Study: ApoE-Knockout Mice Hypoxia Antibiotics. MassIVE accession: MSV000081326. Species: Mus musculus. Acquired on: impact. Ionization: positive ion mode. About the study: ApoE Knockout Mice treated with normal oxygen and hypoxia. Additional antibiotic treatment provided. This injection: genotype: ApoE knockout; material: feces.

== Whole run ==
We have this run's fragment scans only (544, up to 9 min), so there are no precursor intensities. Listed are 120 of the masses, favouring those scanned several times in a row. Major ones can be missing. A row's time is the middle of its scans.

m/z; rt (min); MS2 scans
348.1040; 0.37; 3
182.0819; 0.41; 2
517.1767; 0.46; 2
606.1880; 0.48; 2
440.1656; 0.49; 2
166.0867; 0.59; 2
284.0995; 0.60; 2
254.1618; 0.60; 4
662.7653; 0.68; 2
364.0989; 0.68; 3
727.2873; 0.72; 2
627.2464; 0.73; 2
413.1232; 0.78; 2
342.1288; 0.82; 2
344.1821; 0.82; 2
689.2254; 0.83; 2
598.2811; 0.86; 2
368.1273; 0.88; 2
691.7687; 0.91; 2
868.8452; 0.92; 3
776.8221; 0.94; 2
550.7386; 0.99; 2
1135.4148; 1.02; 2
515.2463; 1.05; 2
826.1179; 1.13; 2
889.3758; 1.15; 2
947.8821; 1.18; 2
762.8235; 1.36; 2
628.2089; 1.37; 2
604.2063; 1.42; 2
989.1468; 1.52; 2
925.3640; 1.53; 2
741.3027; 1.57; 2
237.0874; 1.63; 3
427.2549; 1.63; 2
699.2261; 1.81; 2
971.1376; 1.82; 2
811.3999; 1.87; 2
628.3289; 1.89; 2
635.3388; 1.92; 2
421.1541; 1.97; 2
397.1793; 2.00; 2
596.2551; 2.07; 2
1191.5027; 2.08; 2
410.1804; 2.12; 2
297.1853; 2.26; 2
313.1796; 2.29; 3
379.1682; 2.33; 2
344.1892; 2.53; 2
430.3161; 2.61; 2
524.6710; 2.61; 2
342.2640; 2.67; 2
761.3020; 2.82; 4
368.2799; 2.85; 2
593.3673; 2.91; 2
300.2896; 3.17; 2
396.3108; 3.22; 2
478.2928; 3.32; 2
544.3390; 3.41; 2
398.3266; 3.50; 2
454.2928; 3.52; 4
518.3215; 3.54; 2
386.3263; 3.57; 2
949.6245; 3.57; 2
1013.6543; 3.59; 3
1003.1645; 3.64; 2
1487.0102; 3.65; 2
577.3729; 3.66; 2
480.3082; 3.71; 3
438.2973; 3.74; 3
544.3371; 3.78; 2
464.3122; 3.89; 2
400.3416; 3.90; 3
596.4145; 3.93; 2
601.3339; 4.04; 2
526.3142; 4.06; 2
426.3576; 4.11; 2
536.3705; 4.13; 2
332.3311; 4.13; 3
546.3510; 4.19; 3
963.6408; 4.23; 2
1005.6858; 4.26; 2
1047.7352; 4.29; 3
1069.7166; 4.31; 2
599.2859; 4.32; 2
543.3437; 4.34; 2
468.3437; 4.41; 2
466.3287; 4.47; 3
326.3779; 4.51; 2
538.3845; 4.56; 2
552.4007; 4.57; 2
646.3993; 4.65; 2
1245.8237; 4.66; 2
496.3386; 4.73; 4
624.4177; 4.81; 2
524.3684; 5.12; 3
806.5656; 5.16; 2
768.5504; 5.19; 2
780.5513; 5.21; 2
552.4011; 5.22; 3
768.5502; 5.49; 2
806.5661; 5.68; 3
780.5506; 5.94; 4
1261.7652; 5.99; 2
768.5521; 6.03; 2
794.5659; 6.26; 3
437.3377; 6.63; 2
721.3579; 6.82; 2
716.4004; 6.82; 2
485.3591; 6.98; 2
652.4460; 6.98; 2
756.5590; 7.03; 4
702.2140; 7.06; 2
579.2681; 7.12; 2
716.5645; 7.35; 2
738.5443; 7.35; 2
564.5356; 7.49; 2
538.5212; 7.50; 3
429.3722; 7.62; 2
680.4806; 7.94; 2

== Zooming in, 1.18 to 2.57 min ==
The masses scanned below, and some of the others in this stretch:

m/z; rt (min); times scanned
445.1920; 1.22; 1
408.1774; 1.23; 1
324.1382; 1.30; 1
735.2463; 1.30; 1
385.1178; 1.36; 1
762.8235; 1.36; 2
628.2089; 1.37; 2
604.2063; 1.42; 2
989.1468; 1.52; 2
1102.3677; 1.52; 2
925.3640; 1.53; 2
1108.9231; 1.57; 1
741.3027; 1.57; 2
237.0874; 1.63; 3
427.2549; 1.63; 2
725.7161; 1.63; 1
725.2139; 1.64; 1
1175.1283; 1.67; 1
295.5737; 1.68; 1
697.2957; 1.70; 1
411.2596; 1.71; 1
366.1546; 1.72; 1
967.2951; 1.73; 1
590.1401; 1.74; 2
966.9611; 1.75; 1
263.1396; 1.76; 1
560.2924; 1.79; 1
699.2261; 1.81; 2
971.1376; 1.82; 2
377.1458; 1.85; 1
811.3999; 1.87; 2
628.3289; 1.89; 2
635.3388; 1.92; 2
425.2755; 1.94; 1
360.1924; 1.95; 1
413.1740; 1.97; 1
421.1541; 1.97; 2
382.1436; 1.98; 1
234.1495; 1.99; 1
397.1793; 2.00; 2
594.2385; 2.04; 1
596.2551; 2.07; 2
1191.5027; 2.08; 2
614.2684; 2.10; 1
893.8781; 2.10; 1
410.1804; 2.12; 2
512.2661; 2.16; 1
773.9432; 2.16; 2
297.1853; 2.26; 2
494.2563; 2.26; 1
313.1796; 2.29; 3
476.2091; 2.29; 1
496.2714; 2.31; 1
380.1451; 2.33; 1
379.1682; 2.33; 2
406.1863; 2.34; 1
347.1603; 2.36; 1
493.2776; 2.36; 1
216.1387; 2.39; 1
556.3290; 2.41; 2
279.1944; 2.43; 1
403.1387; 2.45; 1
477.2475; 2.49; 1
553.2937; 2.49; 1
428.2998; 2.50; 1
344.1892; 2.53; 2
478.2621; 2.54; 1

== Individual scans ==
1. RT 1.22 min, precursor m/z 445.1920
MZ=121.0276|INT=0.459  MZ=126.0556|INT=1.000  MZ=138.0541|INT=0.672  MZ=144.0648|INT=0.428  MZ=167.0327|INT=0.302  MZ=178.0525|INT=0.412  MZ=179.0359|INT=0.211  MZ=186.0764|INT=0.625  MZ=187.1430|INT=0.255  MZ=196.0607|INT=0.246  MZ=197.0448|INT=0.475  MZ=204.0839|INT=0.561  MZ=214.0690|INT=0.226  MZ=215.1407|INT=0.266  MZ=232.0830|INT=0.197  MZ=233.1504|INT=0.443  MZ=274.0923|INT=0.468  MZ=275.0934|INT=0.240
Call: By mass alone: 144.0648 C6H10NO3+, 126.0556 C6H8NO2+. No formula scored well. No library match.

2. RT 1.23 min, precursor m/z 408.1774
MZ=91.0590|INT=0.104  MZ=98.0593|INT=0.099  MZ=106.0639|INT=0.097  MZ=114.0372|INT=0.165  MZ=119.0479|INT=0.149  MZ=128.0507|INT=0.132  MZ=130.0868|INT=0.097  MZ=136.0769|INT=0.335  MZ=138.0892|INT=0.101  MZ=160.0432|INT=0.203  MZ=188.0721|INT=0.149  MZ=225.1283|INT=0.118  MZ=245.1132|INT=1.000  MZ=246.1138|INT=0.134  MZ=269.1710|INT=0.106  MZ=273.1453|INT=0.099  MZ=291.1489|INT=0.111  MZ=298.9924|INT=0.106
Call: Tentative composition C19H26N3O7+. This scan alone may not settle the call.

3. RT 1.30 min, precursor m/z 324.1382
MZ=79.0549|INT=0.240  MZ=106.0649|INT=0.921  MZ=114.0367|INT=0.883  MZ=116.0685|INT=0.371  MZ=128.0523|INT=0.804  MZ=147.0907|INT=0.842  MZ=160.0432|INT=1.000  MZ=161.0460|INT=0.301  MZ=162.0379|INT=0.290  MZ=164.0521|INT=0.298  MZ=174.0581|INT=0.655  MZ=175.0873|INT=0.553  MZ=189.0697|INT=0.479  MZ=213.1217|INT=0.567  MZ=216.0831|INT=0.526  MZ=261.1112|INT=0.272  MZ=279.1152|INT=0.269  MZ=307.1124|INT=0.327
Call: Likely CC1(C)SC(CNC(=O)C(N)c2ccccc2)NC1C(=O)O (C15H21N3O3S, [M+H]+). Estimated probability 0.75.
Assigned peaks:
79.0549: C6H7+
106.0649: C7H8N+
114.0367: C5H8NS+
128.0523: C6H10NS+ (loss of C9H12N2O3)
147.0907: C9H11N2+ (loss of C6H11NO3S)
160.0432: C6H10NO2S+ (loss of C9H12N2O)
162.0379: C9H8NS+ (loss of C6H14N2O3)
164.0521: C9H10NS+ (loss of C6H12N2O3)
174.0581: C7H12NO2S+ (loss of C8H10N2O)
175.0873: C10H11N2O+ (loss of C5H11NO2S)
189.0697: C7H13N2O2S+ (loss of C8H9NO)
213.1217: C10H17N2O3+ (loss of C5H5NS)
216.0831: C13H14NS+ (loss of C2H8N2O3)
261.1112: C13H15N3O3+•
279.1152: C14H19N2O2S+ (loss of CH3NO)
307.1124: C15H19N2O3S+ (loss of NH3)
Ranked candidates for C15H21N3O3S [M+H]+:
CC1(C)SC(CNC(=O)C(N)c2ccccc2)NC1C(=O)O (75%)
other (25%)

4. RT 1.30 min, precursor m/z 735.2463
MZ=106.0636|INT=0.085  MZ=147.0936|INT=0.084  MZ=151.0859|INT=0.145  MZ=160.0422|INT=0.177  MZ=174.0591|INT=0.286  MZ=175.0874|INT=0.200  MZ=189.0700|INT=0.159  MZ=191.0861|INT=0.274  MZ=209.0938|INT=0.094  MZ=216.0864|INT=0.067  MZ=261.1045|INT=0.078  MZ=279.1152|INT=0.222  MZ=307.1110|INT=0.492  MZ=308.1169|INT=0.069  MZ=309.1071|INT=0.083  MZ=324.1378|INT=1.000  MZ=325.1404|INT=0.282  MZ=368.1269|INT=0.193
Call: Tentative composition C32H43N6O10S2+. Estimated probability 0.89.
Assigned peaks:
147.0936: C6H15N2S+
151.0859: C8H11N2O+
160.0422: C6H10NO2S+
174.0591: C7H12NO2S+
175.0874: C10H11N2O+
191.0861: C15H11+

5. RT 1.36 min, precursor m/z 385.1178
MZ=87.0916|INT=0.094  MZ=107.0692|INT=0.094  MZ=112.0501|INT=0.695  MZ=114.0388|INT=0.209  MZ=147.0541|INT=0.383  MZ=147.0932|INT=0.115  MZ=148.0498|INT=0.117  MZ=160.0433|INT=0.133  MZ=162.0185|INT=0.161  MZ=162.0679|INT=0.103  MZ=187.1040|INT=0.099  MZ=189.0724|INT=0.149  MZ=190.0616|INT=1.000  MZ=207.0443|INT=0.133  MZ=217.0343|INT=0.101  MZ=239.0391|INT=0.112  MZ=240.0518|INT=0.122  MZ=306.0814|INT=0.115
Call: By mass alone: 107.0692 C4H11O3+, 87.0916 C4H11N2+. No formula scored well. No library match.

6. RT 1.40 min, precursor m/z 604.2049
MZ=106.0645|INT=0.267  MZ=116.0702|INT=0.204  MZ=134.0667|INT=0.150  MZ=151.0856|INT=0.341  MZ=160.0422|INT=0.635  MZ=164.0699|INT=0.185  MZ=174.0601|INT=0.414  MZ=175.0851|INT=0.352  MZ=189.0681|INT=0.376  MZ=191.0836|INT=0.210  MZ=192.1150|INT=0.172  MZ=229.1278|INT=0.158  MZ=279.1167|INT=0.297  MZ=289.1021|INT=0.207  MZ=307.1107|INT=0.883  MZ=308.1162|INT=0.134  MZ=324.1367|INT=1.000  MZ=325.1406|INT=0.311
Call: By mass alone: 116.0702 C5H10NO2+, 106.0645 C7H8N+. No formula scored well. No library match.

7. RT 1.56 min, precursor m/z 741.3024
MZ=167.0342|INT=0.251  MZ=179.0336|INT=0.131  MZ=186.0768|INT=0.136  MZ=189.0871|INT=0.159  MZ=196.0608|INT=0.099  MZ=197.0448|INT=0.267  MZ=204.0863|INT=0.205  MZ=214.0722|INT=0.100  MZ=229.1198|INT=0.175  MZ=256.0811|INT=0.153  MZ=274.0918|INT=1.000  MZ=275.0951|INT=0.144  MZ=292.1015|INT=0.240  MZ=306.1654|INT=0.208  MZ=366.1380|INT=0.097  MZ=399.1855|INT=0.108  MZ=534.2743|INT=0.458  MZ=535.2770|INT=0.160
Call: Ranked ion formulas (unconfirmed): C29H49N4O18+, score 0.12. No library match.

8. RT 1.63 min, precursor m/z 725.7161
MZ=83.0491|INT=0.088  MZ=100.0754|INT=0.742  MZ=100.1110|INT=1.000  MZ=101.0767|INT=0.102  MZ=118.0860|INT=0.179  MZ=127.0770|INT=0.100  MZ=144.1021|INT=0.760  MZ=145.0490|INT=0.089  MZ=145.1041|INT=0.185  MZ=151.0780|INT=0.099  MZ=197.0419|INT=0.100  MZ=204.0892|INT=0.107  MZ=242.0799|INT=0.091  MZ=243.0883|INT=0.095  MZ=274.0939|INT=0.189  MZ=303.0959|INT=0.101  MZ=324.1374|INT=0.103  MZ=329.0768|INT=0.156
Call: By mass alone: 118.0860 C5H12NO2+, 100.1110 C6H14N+. No formula scored well. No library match.

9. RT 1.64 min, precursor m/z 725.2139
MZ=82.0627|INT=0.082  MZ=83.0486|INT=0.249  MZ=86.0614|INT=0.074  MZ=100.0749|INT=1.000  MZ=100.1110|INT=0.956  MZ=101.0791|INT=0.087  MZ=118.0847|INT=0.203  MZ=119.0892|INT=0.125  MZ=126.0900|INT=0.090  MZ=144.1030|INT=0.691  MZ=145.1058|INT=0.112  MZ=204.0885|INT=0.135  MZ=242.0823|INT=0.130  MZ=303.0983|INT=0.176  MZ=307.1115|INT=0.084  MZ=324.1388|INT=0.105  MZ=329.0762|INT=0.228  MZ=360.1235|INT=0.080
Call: By mass alone: 100.1110 C6H14N+. No formula scored well. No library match.

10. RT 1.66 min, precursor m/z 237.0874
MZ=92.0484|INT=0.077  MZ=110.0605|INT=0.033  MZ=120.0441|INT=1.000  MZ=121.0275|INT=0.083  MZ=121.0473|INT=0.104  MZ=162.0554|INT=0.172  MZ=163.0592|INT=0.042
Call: [M+H]+ of C11H12N2O4; best candidate, uncertain: 2-[(4-acetamidobenzoyl)amino]acetic acid, CC(=O)Nc1ccc(C(=O)NCC(=O)O)cc1. Estimated probability 0.67. Likely class: Benzene and substituted derivatives. This scan alone may not settle the call.
Assigned peaks:
92.0484: C6H6N+ (loss of C5H7NO4)
120.0441: C7H6NO+ (loss of C4H7NO3)
121.0275: C7H5O2+ (loss of C4H8N2O2)
162.0554: C9H8NO2+ (loss of C2H5NO2)
Ranked candidates for C11H12N2O4 [M+H]+:
2-[(4-acetamidobenzoyl)amino]acetic acid, CC(=O)Nc1ccc(C(=O)NCC(=O)O)cc1 (67%)
other (33%)

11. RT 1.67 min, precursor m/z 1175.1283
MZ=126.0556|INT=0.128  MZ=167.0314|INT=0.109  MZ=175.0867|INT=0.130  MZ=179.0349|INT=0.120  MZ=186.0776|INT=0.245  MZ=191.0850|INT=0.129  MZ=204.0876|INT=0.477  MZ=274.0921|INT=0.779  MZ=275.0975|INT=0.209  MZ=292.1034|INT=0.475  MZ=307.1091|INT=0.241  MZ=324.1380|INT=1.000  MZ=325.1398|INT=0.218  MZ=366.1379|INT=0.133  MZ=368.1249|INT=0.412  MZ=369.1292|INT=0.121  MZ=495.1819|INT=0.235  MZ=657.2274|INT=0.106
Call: By mass alone: 126.0556 C6H8NO2+. No formula scored well. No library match.

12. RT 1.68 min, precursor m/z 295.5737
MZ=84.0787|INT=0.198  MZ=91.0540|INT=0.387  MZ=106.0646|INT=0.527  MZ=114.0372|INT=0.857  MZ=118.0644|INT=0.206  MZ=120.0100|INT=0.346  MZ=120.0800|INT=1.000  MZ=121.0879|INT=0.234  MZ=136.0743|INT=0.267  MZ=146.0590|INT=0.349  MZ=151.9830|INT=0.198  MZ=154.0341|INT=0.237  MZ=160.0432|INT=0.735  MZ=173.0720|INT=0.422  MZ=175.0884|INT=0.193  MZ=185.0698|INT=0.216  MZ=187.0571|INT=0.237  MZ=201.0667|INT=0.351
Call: By mass alone: 91.0540 C7H7+. Possible markers: 91.0540 (benzyl or tropylium). No formula scored well. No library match.

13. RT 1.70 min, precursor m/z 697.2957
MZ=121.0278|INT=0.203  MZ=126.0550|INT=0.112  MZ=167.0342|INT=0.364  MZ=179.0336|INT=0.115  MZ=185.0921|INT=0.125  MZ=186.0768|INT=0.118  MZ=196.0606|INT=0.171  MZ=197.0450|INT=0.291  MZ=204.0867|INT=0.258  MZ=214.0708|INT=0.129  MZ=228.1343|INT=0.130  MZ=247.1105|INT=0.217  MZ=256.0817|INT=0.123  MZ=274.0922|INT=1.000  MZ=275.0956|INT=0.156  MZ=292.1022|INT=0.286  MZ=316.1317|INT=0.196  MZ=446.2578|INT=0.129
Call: No formula scored well. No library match.

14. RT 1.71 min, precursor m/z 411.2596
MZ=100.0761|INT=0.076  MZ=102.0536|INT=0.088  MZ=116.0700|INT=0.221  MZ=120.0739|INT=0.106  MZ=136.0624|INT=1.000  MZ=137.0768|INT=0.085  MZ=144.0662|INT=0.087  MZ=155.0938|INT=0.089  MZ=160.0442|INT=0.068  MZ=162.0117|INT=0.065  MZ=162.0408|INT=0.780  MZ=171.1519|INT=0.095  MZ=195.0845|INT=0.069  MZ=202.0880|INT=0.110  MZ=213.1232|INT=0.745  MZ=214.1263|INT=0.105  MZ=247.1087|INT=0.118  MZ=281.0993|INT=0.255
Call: [M+H]+ of C20H34N4O5; a weak lead is CC(C)C(N)C(=O)NC(C(=O)N1CCCC1C(=O)N1CCCC1C(=O)O)C(C)C or something close to it. Estimated probability 0.59.
Assigned peaks:
100.0761: C5H10NO+
116.0700: C5H10NO2+
136.0624: C7H8N2O+•
144.0662: C6H10NO3+
213.1232: C10H17N2O3+ (loss of C10H18N2O2)
281.0993: C12H15N3O5+•

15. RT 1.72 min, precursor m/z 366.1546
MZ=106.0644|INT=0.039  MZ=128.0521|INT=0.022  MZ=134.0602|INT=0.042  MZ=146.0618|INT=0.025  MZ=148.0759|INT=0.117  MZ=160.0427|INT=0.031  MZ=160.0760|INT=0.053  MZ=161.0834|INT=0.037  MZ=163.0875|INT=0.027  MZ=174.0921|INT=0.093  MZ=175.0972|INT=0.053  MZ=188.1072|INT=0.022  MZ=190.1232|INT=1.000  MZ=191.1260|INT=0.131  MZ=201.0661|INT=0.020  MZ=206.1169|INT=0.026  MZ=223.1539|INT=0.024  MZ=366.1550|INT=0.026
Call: C18H24NO7+; most likely C18H23NO7 as [M+H]+. No structure assigned. Estimated probability 0.70.
Assigned peaks:
134.0602: C8H8NO+
148.0759: C9H10NO+
160.0760: C10H10NO+
174.0921: C11H12NO+ (loss of C7H12O6)
175.0972: C8H15O4+ (loss of C10H9NO3)
190.1232: C12H16NO+ (loss of C6H8O6)
366.1550: C18H24NO7+ precursor
Ranked candidates for C18H23NO7 [M+H]+:
CC(C)CC1=CC2C(OC(=O)C3OC(O)(CO)C(O)C3O)=CN=C2C=C1 (11%)
other (89%)

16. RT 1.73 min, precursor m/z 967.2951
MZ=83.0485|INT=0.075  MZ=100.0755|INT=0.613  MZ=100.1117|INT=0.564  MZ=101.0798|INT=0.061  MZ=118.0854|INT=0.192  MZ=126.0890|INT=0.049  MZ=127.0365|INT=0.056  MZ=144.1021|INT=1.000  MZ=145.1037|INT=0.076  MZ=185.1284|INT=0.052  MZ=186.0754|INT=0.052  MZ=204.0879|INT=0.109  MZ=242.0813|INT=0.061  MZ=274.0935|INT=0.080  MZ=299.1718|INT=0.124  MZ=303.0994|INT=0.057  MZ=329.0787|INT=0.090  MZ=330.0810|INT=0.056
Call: By mass alone: 144.1021 C7H14NO2+, 118.0854 C5H12NO2+, 100.1117 C6H14N+. No formula scored well. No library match.

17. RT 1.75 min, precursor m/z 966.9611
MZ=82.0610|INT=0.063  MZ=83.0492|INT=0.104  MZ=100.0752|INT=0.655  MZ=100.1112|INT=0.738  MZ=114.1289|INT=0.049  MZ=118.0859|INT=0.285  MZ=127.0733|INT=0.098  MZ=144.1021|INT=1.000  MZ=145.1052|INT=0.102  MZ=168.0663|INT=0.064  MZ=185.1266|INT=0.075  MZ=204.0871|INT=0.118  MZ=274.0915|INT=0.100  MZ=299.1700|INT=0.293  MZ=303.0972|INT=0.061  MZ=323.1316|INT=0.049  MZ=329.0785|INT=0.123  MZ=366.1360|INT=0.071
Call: By mass alone: 118.0859 C5H12NO2+, 100.1112 C6H14N+. No formula scored well. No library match.

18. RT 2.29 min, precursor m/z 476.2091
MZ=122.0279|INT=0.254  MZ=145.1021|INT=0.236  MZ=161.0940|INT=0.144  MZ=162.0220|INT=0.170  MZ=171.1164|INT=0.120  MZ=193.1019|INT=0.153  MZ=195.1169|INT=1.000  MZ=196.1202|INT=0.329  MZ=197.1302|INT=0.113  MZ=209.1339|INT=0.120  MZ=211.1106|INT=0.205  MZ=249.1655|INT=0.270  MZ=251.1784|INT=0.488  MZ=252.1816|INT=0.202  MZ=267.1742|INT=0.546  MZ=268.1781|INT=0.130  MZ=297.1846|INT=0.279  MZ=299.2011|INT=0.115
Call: By mass alone: 171.1164 C13H15+, 145.1021 C11H13+. No formula scored well. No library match.

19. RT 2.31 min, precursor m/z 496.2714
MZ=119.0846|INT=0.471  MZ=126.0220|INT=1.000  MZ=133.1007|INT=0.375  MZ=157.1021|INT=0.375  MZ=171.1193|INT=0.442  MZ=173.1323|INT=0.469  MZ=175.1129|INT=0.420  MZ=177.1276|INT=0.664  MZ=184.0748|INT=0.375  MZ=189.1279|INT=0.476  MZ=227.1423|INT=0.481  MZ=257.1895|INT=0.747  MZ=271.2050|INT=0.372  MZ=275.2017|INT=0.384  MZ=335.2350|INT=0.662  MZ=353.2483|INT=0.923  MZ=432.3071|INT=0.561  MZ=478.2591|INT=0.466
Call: Neutral losses: H2O to 478.2591. Ranked ion formulas (unconfirmed): C26H42NO6S+, score 0.74. If C26H42NO6S+: peaks explained: 478.2591 C26H40NO5S+, 432.3071 C26H42NO4+, 335.2350 C24H31O+, 271.2050 C19H27O+, 257.1895 C18H25O+, 227.1423 C16H19O+, 189.1279 C13H17O+, 184.0748 C12H10NO+, 177.1276 C12H17O+, 173.1323 C13H17+, 171.1193 C10H19S+, 157.1021 C12H13+, 133.1007 C10H13+, 126.0220 C2H8NO3S+, 119.0846 C9H11+. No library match. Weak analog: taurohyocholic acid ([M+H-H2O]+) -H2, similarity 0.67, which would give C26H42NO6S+.

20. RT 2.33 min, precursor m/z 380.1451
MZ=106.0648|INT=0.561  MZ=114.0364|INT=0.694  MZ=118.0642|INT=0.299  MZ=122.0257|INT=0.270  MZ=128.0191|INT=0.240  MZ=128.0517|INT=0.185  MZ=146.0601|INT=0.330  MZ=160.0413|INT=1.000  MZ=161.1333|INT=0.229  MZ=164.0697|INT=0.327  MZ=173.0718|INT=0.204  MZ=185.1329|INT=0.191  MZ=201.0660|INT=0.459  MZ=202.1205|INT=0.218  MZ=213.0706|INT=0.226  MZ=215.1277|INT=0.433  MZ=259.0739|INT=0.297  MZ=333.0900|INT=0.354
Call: By mass alone: 161.1333 C12H17+, 106.0648 C7H8N+. No formula scored well. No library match.

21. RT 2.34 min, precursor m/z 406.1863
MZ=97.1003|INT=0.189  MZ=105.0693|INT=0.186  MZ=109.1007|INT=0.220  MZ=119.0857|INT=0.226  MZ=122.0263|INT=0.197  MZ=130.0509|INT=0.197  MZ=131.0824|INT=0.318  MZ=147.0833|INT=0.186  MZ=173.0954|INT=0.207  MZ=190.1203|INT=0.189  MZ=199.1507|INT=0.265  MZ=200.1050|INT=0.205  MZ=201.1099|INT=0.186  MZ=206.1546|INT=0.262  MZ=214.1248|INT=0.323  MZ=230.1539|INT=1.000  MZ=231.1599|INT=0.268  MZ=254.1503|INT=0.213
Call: Tentative composition C21H28NO7+.

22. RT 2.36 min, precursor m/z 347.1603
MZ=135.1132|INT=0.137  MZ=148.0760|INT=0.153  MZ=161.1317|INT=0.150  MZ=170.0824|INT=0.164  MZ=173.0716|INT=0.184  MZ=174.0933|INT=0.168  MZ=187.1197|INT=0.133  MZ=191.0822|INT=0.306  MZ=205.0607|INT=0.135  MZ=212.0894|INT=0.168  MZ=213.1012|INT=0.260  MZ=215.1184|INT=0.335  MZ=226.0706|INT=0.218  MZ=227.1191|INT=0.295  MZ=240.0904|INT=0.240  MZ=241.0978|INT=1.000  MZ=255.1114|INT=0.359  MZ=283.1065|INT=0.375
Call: Tentative composition C18H23N2O5+. Estimated probability 0.54.
Assigned peaks:
135.1132: C5H15N2O2+
148.0760: C9H10NO+ (loss of C9H13NO4)
161.1317: C12H17+ (loss of C6H6N2O5)
170.0824: C11H10N2+•
173.0716: C10H9N2O+ (loss of C8H14O4)
191.0822: C10H11N2O2+ (loss of C8H12O3)
205.0607: C10H9N2O3+ (loss of C8H14O2)
213.1012: C13H13N2O+ (loss of C5H10O4)
215.1184: C13H15N2O+ (loss of C5H8O4)
226.0706: C10H12NO5+ (loss of C8H11N)
227.1191: C14H15N2O+ (loss of C4H8O4)
240.0904: C14H12N2O2+•
241.0978: C14H13N2O2+ (loss of C4H10O3)
255.1114: C15H15N2O2+ (loss of C3H8O3)
283.1065: C16H15N2O3+

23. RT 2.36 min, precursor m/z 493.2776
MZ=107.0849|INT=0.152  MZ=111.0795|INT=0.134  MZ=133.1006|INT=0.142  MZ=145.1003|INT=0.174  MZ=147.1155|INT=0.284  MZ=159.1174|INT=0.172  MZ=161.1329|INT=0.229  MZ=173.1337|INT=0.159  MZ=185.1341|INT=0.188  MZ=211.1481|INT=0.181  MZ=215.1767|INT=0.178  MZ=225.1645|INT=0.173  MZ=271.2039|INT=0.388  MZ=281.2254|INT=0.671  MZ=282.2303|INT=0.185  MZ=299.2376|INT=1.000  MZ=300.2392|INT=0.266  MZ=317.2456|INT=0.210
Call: Tentative composition C27H41O8+. Estimated probability 0.73.
Assigned peaks:
107.0849: C8H11+
111.0795: C7H11O+
133.1006: C10H13+
145.1003: C11H13+
147.1155: C11H15+
159.1174: C12H15+
161.1329: C12H17+
211.1481: C16H19+
225.1645: C17H21+
271.2039: C19H27O+
281.2254: C21H29+
299.2376: C21H31O+ (loss of C6H10O7)
317.2456: C21H33O2+ (loss of C6H8O6)
Ranked candidates:
CC(=O)C1CCC2C3CC=C4CC(OC5OC(C(=O)O)C(O)C(O)C5O)CCC4(C)C3CCC12C as [M+H]+ (in silico) (9%)
17alpha-hydroxypregnanolone glucuronide, CC(=O)C1(O)CCC2C3CCC4CC(OC5OC(C(=O)O)C(O)C(O)C5O)CCC4(C)C3CCC21C as [M+H-H2O]+ (3%)
other (88%)

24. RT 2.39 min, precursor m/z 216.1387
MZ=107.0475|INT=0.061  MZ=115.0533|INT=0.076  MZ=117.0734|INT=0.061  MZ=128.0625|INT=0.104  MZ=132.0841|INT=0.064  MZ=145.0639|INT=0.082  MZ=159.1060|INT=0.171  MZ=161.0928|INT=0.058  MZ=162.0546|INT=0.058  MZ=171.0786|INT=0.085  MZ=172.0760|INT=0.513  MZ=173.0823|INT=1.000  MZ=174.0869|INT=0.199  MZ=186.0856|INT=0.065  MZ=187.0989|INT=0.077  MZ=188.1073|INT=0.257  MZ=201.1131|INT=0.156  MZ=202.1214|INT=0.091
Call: C14H18NO+; most likely C14H17NO as [M+H]+. No structure assigned. Estimated probability 0.81. Likely class: Quinolines and derivatives.
Assigned peaks:
115.0533: C9H7+ (loss of C5H11NO)
128.0625: C10H8+•
145.0639: C10H9O+ (loss of C4H9N)
172.0760: C11H10NO+ (loss of C3H8)
173.0823: C11H11NO+•
188.1073: C12H14NO+ (loss of C2H4)
201.1131: C13H15NO+•
202.1214: C13H16NO+ (loss of CH2)

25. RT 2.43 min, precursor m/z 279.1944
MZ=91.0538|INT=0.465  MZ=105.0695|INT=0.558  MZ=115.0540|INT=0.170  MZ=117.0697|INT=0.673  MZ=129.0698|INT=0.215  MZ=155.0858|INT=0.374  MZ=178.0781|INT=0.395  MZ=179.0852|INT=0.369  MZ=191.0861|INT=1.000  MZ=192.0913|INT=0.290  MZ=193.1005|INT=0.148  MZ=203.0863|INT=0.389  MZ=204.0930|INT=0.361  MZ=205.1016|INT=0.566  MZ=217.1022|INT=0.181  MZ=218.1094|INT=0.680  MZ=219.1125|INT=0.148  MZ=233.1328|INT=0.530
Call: By mass alone: 117.0697 C9H9+, 105.0695 C8H9+, 91.0538 C7H7+. Possible markers: 91.0538 (benzyl or tropylium). No formula scored well. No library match.

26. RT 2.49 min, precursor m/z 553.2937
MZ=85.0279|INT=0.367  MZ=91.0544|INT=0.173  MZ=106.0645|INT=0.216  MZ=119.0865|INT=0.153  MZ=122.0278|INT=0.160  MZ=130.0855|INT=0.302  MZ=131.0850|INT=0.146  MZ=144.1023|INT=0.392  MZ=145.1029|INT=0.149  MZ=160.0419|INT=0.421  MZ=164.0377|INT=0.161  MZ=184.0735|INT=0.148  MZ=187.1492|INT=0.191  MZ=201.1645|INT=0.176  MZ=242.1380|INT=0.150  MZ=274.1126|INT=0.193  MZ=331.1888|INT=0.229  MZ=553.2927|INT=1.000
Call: By mass alone: 144.1023 C7H14NO2+, 131.0850 C10H11+, 119.0865 C9H11+, 106.0645 C7H8N+, 91.0544 C7H7+, 85.0279 C4H5O2+. Possible markers: 91.0544 (benzyl or tropylium). No formula scored well. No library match.

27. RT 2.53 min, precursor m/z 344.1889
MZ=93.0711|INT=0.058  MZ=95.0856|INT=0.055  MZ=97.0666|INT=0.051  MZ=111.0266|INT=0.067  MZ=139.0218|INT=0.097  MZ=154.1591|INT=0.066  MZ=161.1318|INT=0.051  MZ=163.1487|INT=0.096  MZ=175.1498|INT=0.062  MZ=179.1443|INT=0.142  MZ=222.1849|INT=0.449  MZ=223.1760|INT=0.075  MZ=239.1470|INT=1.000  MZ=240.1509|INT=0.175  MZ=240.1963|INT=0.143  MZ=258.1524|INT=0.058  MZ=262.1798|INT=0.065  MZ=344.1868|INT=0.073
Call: Tentative composition C17H30NO4S+. Estimated probability 0.57.
Assigned peaks:
95.0856: C7H11+
111.0266: C6H7S+
139.0218: C7H7OS+
154.1591: C10H20N+ (loss of C7H10O4S)
161.1318: C12H17+ (loss of C5H13NO4S)
163.1487: C12H19+ (loss of C5H11NO4S)
222.1849: C14H24NO+ (loss of C3H6O3S)
239.1470: C14H23OS+ (loss of C3H7NO3)
240.1963: C14H26NO2+ (loss of C3H4O2S)
258.1524: C13H24NO2S+ (loss of C4H6O2)
262.1798: C16H24NO2+
344.1868: C17H30NO4S+ precursor

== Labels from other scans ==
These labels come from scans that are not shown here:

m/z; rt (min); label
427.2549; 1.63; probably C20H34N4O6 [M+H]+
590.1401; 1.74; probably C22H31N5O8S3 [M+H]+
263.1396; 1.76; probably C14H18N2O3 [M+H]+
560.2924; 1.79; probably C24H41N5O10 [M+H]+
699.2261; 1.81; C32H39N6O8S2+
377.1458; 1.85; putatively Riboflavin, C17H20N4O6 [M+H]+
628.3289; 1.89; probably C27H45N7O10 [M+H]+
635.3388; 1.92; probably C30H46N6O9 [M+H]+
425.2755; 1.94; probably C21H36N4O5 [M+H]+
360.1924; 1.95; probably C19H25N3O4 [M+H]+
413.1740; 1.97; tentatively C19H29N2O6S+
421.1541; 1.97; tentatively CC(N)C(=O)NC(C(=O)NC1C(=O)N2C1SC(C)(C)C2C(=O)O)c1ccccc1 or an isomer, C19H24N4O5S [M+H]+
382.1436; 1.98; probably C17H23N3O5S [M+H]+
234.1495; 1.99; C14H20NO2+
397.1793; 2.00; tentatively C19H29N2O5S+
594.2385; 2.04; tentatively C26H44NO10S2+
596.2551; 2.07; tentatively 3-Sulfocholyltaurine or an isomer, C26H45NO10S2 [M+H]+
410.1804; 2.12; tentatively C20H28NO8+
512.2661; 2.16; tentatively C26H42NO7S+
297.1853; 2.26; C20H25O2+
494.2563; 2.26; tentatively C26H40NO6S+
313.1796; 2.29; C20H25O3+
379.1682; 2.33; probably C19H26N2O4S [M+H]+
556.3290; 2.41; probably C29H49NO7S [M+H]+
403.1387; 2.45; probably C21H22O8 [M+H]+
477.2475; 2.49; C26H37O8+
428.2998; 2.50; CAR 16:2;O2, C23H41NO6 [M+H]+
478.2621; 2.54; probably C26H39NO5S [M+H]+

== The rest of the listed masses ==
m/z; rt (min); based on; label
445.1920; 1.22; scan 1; unknown
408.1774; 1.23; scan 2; tentatively C19H26N3O7+
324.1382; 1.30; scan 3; likely CC1(C)SC(CNC(=O)C(N)c2ccccc2)NC1C(=O)O, C15H21N3O3S [M+H]+
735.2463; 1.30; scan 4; tentatively C32H43N6O10S2+
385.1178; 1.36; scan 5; unknown
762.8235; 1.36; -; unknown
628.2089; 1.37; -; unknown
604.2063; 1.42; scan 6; unknown
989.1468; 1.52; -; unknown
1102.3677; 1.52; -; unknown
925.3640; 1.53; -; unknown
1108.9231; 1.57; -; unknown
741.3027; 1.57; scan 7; unknown
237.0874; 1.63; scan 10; tentatively 2-[(4-acetamidobenzoyl)amino]acetic acid, C11H12N2O4 [M+H]+
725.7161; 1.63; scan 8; unknown
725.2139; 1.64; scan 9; unknown
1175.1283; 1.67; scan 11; unknown
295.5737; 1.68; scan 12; unknown
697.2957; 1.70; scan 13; unknown
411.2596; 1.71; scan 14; tentatively CC(C)C(N)C(=O)NC(C(=O)N1CCCC1C(=O)N1CCCC1C(=O)O)C(C)C or an isomer, C20H34N4O5 [M+H]+
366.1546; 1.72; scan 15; probably C18H23NO7 [M+H]+
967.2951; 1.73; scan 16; unknown
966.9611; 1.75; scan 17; unknown
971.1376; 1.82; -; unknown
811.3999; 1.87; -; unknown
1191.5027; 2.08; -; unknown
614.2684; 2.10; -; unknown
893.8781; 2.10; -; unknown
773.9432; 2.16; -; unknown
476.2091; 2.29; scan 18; unknown
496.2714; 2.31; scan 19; unknown
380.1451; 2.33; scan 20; unknown
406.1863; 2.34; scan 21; tentatively C21H28NO7+
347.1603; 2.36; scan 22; tentatively C18H23N2O5+
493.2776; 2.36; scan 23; tentatively C27H41O8+
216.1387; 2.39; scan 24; probably C14H17NO [M+H]+
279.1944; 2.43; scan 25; unknown
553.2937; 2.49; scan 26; unknown
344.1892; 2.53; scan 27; tentatively C17H30NO4S+